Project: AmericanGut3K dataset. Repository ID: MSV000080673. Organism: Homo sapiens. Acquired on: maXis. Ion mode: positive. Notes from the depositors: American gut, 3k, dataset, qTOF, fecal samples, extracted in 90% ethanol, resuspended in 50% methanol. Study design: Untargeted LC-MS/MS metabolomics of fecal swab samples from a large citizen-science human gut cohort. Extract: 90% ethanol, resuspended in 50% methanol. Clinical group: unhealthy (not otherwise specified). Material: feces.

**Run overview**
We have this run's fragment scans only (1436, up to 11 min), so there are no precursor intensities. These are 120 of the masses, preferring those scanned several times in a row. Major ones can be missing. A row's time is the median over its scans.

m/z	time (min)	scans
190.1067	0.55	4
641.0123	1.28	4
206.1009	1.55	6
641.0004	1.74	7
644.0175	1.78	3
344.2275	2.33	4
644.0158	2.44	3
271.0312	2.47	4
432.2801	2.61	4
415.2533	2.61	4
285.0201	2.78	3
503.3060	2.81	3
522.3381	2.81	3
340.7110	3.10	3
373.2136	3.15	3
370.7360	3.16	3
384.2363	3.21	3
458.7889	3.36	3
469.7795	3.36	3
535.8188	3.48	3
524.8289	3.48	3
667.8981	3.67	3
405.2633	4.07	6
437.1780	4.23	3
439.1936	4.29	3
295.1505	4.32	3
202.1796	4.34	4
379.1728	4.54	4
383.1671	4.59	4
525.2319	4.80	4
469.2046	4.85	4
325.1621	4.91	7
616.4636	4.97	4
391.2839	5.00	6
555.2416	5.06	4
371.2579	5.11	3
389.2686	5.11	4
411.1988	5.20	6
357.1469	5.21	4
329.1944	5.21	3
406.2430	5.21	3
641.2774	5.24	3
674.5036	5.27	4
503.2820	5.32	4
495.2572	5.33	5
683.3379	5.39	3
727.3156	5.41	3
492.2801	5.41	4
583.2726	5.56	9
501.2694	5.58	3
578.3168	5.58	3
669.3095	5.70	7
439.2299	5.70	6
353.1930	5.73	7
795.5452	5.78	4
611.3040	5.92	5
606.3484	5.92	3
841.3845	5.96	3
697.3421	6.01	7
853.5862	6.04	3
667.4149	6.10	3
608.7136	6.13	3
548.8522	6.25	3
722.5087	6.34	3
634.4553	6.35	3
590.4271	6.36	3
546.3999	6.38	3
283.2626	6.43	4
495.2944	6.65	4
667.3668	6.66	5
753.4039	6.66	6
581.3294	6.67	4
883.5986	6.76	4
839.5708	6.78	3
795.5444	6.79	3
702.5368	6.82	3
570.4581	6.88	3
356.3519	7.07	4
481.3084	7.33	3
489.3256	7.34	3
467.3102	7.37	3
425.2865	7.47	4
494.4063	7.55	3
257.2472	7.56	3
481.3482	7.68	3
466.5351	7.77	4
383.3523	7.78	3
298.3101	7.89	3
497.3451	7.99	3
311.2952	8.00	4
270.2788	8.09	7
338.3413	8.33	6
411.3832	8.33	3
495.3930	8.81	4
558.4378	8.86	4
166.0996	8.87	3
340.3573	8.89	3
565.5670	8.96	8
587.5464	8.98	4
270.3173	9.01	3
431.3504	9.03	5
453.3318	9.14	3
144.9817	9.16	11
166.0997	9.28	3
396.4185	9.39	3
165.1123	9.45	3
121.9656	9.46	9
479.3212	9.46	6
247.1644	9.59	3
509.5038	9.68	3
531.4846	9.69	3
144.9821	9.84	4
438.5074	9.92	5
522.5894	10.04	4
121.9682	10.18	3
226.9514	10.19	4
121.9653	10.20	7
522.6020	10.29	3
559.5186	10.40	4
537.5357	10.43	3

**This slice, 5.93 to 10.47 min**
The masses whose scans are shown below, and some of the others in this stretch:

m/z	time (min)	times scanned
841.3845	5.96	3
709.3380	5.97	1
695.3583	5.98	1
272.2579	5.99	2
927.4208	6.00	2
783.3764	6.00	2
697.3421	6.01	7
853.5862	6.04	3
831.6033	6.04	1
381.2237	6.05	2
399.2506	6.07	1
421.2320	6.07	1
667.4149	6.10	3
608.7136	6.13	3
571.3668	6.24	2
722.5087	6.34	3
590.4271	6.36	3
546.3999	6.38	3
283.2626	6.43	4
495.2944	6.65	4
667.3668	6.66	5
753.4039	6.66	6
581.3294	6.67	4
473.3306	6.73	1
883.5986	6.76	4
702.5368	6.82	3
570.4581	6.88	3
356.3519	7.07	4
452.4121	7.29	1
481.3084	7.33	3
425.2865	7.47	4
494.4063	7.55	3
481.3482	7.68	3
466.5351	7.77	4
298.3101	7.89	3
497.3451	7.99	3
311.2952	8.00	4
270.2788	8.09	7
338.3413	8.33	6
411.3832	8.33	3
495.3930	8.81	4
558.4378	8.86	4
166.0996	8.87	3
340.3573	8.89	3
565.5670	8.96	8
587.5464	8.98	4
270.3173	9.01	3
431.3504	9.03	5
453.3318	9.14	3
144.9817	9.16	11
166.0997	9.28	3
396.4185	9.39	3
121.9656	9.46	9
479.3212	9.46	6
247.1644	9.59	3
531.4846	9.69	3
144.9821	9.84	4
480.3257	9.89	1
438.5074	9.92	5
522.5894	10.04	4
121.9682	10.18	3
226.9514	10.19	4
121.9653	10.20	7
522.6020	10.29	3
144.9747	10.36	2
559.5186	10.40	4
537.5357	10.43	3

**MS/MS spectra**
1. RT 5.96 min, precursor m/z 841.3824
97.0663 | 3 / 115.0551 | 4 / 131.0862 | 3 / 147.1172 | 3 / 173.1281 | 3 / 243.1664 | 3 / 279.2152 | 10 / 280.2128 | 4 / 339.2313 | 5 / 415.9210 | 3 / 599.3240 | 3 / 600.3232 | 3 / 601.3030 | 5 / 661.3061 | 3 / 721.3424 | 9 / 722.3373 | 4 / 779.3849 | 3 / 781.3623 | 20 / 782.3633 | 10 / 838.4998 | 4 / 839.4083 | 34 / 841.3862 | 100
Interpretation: Precursor loses C2H4O2 to 781.3623. Best ion formula, uncertain: C41H54N8NaO10+. This scan alone may not settle the call. Confidence 0.79.

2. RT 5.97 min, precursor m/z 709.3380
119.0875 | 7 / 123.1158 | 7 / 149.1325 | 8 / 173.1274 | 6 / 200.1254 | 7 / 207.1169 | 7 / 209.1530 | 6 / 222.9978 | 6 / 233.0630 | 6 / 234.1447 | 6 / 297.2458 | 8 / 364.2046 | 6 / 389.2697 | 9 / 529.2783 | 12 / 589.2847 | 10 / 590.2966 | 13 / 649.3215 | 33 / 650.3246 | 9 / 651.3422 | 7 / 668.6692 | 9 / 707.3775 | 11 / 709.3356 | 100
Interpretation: Best ion formula, uncertain: C34H54NaO14+. This scan alone may not settle the call.

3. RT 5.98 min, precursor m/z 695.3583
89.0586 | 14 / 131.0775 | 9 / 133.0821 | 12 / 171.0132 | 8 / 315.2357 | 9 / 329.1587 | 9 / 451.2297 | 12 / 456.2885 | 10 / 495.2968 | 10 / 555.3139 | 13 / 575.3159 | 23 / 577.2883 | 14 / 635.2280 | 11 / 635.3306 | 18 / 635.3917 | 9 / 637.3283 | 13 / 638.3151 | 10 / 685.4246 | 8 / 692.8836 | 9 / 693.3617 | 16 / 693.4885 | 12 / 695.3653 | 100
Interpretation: Best ion formula, uncertain: C36H55O13+. This scan alone may not settle the call.

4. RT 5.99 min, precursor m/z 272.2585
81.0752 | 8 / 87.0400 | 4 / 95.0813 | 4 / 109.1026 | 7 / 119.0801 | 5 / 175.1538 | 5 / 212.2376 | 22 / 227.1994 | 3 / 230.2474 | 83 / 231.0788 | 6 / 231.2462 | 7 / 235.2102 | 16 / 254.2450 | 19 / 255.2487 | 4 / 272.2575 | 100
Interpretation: Precursor loses C2H2O to 230.2474, C2H4O2 to 212.2376. C16H34NO2+; most likely C16H33NO2 as [M+H]+. No structure assigned. This scan alone may not settle the call. Confidence 0.89.
Ranked candidates for C16H33NO2 [M+H]+: CC(=O)NCCCCCCCCCCCCCCO (in silico) (0.06); CCCCCCCCCCCCC(CO)NC(C)=O (in silico) (0.04); none of these (0.90)

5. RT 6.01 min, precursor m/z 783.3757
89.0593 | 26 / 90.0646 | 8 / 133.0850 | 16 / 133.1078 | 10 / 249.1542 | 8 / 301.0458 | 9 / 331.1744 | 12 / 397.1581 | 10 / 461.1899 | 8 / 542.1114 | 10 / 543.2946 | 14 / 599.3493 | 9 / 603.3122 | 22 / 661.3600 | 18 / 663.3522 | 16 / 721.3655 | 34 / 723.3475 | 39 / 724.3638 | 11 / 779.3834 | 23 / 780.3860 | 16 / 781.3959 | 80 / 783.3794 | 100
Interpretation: Precursor loses C6H12O6 to 603.3122. Fragments with one fitting formula: 89.0593 C4H9O2+. No formula scored well. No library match.

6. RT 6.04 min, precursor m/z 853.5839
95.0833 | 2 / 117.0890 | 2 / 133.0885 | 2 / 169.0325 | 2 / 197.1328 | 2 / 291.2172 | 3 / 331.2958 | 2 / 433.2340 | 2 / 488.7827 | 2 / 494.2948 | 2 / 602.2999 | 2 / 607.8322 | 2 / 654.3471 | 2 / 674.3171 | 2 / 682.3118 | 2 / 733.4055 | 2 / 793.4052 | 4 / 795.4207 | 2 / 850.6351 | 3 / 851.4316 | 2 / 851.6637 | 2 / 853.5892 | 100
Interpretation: Best ion formula, uncertain: C42H86NaO15+. This ion alone may not settle the call.

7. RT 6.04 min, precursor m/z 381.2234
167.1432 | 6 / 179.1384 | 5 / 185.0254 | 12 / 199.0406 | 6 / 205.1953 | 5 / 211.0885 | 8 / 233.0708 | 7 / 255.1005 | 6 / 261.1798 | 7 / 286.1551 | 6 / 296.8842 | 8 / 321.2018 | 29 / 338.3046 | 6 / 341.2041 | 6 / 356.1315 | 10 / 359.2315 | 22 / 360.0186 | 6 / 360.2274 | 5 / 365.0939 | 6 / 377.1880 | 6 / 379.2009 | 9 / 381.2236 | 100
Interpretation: Precursor loses C2H4O2 to 321.2018. Best ion formula, uncertain: C19H34NaO6+. This scan alone may not settle the call.

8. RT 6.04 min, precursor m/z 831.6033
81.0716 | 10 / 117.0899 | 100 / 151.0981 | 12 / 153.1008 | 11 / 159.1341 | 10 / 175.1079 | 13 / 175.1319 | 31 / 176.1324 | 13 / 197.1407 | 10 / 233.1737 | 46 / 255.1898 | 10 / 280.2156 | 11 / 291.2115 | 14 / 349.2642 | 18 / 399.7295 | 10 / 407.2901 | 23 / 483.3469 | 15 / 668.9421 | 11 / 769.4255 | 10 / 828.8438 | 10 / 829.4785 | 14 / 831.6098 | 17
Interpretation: Assigned product ions: 233.1737 C12H25O4+, 175.1319 C9H19O3+, 117.0899 C6H13O2+. Best ion formula, uncertain: C42H87O15+. Confidence 0.58.
Ranked candidates for C42H86O15 [M+H]+: OCCCOCCCOCCCOCCCOCCCOCCCOCCCOCCCOCCCOCCCOCCCOCCCOCCCOCCCO (0.20); CC(O)COC(C)COC(C)COC(C)COC(C)COC(C)COC(C)COC(C)COC(C)COC(C)COC(C)COC(C)COC(C)COC(C)CO (0.19); none of these (0.61)

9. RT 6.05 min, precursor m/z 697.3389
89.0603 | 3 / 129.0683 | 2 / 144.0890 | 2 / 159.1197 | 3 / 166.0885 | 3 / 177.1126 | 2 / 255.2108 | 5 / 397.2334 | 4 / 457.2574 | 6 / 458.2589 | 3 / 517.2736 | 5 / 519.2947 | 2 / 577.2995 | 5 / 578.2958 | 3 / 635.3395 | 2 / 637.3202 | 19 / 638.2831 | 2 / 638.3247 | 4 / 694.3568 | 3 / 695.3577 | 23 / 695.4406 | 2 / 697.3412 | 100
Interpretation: Precursor loses C6H12O6 to 517.2736. Best ion formula, uncertain: C33H54NaO14+. This scan alone may not settle the call. Confidence 0.81.

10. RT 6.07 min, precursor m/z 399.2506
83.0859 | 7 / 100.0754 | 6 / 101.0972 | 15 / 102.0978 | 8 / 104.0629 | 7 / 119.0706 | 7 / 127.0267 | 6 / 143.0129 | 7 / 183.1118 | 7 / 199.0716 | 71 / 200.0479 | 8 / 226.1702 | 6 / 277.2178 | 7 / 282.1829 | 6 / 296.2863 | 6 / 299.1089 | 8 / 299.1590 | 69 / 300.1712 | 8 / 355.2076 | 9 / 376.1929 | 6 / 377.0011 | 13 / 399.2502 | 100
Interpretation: Ion formula C18H40O7P+; adduct and structure open. This scan alone may not settle the call.

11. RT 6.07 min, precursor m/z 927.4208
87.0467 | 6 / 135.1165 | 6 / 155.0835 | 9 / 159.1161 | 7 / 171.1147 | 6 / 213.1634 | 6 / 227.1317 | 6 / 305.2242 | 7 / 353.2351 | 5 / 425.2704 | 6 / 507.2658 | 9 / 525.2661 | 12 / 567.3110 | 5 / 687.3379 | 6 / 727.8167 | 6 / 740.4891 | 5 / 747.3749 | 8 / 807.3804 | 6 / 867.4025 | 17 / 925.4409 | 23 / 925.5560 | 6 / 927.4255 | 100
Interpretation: Fragments with one fitting formula: 159.1161 C12H15+, 135.1165 C10H15+. No formula scored well. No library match.

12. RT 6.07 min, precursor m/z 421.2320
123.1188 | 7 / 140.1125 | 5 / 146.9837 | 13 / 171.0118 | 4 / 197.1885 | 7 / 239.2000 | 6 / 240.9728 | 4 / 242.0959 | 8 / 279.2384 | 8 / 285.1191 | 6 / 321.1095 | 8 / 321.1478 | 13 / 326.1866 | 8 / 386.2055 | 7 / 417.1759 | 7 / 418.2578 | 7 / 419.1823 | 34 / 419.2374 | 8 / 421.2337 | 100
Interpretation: Assigned product ions: 239.2000 C15H27O2+, 197.1885 C13H25O+, 146.9837 C4H4O4P+. Best ion formula, uncertain: C18H39NaO7P+.

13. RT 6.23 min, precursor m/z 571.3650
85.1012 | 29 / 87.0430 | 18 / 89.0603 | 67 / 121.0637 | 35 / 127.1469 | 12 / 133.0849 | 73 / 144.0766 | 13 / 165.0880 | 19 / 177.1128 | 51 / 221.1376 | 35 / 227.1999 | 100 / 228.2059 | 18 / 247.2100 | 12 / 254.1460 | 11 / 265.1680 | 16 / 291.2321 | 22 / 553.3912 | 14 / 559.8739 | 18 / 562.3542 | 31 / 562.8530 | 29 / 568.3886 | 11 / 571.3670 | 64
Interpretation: Fragment formulas: 227.1999 C14H27O2+, 133.0849 C6H13O3+. Best ion formula, uncertain: C27H55O12+. Confidence 0.65.

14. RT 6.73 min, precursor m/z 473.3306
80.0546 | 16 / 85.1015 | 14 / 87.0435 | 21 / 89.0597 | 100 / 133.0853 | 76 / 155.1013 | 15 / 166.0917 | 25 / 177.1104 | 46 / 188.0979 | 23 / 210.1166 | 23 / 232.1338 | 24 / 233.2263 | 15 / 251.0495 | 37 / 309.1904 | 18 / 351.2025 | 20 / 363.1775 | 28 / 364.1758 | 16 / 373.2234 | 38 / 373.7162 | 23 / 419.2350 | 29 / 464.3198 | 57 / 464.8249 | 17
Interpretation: Fragments with one fitting formula: 89.0597 C4H9O2+, 87.0435 C4H7O2+, 85.1015 C6H13+. No formula scored well. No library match.

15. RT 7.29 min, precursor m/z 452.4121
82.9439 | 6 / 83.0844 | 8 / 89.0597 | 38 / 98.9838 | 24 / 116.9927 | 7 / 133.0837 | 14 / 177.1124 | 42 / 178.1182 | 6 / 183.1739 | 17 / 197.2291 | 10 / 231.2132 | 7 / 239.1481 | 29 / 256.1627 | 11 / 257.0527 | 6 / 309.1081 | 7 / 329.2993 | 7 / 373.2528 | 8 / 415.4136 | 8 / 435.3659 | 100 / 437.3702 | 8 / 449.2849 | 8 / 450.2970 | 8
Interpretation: Fragments with one fitting formula: 89.0597 C4H9O2+, 83.0844 C6H11+. No formula scored well. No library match.

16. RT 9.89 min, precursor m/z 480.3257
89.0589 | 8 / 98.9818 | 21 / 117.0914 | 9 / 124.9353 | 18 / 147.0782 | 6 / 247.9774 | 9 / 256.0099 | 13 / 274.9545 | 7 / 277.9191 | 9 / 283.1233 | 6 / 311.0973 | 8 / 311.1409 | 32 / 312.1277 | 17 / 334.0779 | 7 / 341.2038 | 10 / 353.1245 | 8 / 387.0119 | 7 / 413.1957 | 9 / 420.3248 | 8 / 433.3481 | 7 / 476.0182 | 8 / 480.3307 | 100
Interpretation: Fragments with one fitting formula: 117.0914 C6H13O2+, 89.0589 C4H9O2+. No formula scored well. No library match.

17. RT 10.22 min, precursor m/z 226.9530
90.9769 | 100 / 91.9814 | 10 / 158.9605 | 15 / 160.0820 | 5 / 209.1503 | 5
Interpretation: Likely salt cluster ion. This scan alone may not settle the call. Confidence 0.95.

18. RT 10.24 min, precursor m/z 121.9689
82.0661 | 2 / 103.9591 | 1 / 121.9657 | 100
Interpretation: Likely inorganic or metal-containing ion. This scan alone may not settle the call. Confidence 0.61.

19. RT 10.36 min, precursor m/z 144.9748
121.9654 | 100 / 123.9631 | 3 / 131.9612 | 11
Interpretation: Likely inorganic or metal-containing ion. Confidence 0.80.

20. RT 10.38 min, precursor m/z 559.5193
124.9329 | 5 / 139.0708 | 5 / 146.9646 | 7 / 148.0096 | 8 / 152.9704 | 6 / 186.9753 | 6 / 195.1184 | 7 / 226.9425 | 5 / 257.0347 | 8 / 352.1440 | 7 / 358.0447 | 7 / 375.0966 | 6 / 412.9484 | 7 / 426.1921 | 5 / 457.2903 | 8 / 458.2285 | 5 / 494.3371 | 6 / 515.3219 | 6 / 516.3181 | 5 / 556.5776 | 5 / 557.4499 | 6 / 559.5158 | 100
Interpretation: Best ion formula, uncertain: C34H68N2NaO2+. This ion alone may not settle the call.

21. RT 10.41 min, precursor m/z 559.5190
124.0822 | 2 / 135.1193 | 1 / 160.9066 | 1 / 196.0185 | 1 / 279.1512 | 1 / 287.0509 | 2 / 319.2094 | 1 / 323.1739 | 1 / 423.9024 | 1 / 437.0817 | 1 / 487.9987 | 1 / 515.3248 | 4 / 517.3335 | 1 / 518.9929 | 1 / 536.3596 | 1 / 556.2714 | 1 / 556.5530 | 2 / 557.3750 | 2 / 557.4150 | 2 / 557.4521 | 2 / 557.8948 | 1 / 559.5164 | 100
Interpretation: Best ion formula, uncertain: C34H68N2NaO2+. This ion alone may not settle the call.

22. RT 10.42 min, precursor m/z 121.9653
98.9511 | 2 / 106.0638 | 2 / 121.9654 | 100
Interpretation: Likely inorganic or metal-containing ion. This scan alone may not settle the call. Confidence 0.69.

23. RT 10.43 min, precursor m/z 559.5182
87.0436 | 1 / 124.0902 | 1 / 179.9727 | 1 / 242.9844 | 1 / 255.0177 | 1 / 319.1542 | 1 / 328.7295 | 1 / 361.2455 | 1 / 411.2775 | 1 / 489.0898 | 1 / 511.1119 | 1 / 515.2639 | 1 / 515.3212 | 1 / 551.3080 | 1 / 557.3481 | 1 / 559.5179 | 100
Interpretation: Best ion formula, uncertain: C34H68N2NaO2+. This ion alone may not settle the call.

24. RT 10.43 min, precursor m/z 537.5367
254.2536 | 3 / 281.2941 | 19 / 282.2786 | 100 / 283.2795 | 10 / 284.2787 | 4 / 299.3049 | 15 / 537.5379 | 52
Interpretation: [M+H]+ of C34H68N2O2; a weak lead is N-[2-(hexadecanoylamino)ethyl]hexadecanamide, CCCCCCCCCCCCCCCC(=O)NCCNC(=O)CCCCCCCCCCCCCCC or something close to it. Confidence 0.53. Class: Fatty Acyls. This scan alone may not settle the call.

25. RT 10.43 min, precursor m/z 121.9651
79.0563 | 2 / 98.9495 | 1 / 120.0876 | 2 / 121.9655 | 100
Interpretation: Likely inorganic or metal-containing ion. This scan alone may not settle the call. Confidence 0.75.

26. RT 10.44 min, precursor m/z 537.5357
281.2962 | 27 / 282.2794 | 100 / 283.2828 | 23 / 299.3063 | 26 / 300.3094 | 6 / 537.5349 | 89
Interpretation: Fragments: 299.3063 C18H39N2O+, 282.2794 C18H36NO+, 281.2962 C18H37N2+. [M+H]+ of C34H68N2O2; a weak lead is N-[2-(hexadecanoylamino)ethyl]hexadecanamide, CCCCCCCCCCCCCCCC(=O)NCCNC(=O)CCCCCCCCCCCCCCC or something close to it. Confidence 0.67.

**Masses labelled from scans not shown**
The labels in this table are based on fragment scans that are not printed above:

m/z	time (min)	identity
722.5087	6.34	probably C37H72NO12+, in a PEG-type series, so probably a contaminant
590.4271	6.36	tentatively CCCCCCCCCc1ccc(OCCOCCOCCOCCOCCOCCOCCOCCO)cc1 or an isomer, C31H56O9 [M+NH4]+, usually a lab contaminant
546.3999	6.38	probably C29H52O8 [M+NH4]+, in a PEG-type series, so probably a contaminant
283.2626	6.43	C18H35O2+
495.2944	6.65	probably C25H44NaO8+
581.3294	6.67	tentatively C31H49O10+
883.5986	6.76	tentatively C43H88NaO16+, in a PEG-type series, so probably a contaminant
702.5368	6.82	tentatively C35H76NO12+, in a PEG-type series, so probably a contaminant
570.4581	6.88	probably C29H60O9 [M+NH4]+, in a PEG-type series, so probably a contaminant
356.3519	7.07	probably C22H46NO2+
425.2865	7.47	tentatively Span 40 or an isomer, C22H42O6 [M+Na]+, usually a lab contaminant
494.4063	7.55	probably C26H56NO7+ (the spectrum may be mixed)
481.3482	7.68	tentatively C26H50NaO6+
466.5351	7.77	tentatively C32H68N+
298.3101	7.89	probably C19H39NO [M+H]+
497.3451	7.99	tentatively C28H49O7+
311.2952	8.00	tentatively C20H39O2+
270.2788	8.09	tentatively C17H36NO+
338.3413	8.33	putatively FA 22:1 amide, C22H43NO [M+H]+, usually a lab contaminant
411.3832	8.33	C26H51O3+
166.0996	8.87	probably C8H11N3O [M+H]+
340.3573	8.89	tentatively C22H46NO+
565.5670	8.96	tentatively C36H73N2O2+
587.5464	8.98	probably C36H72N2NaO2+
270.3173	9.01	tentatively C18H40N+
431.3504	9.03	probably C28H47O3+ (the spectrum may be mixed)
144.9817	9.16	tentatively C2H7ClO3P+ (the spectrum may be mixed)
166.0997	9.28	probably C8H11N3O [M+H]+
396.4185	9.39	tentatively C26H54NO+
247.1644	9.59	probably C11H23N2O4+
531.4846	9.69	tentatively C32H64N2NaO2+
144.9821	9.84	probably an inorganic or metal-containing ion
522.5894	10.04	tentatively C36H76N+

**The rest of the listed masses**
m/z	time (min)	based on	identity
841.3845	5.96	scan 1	tentatively C41H54N8NaO10+
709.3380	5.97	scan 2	tentatively C34H54NaO14+
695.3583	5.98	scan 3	tentatively C36H55O13+
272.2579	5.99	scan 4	probably C16H33NO2 [M+H]+
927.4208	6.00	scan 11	not assigned
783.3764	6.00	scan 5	not assigned
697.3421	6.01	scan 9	tentatively C33H54NaO14+
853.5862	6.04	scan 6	tentatively C42H86NaO15+
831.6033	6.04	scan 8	tentatively C42H87O15+
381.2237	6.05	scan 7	tentatively C19H34NaO6+
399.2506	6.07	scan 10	probably C18H40O7P+
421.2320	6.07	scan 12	tentatively C18H39NaO7P+
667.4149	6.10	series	likely a PEG-type polymer or detergent, one of a series 44.026 Da apart in neutral mass
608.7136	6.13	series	likely a PEG-type polymer or detergent, one of a series 44.026 Da apart in neutral mass
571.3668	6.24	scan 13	tentatively C27H55O12+
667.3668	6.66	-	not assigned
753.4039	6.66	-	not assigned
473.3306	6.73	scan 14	not assigned
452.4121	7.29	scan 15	not assigned
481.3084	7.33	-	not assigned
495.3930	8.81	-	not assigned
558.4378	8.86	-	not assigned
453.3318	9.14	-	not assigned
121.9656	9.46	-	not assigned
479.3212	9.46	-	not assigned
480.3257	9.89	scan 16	not assigned
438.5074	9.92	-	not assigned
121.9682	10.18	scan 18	probably an inorganic or metal-containing ion
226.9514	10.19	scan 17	probably a salt cluster ion
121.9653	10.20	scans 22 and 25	probably an inorganic or metal-containing ion
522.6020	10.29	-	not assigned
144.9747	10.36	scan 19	probably an inorganic or metal-containing ion
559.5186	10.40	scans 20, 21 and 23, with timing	probably [M+Na]+ of the molecule that gives 537.5357 (tentatively N-[2-(hexadecanoylamino)ethyl]hexadecanamide or an isomer), usually a lab contaminant
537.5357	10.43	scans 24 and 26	tentatively N-[2-(hexadecanoylamino)ethyl]hexadecanamide or an isomer, C34H68N2O2 [M+H]+, usually a lab contaminant

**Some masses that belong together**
- At 10.43 min, 2 masses probably come from one molecule, tentatively N-[2-(hexadecanoylamino)ethyl]hexadecanamide or an isomer (C34H68N2O2), usually a lab contaminant: 537.5357 [M+H]+ and 559.5186 [M+Na]+.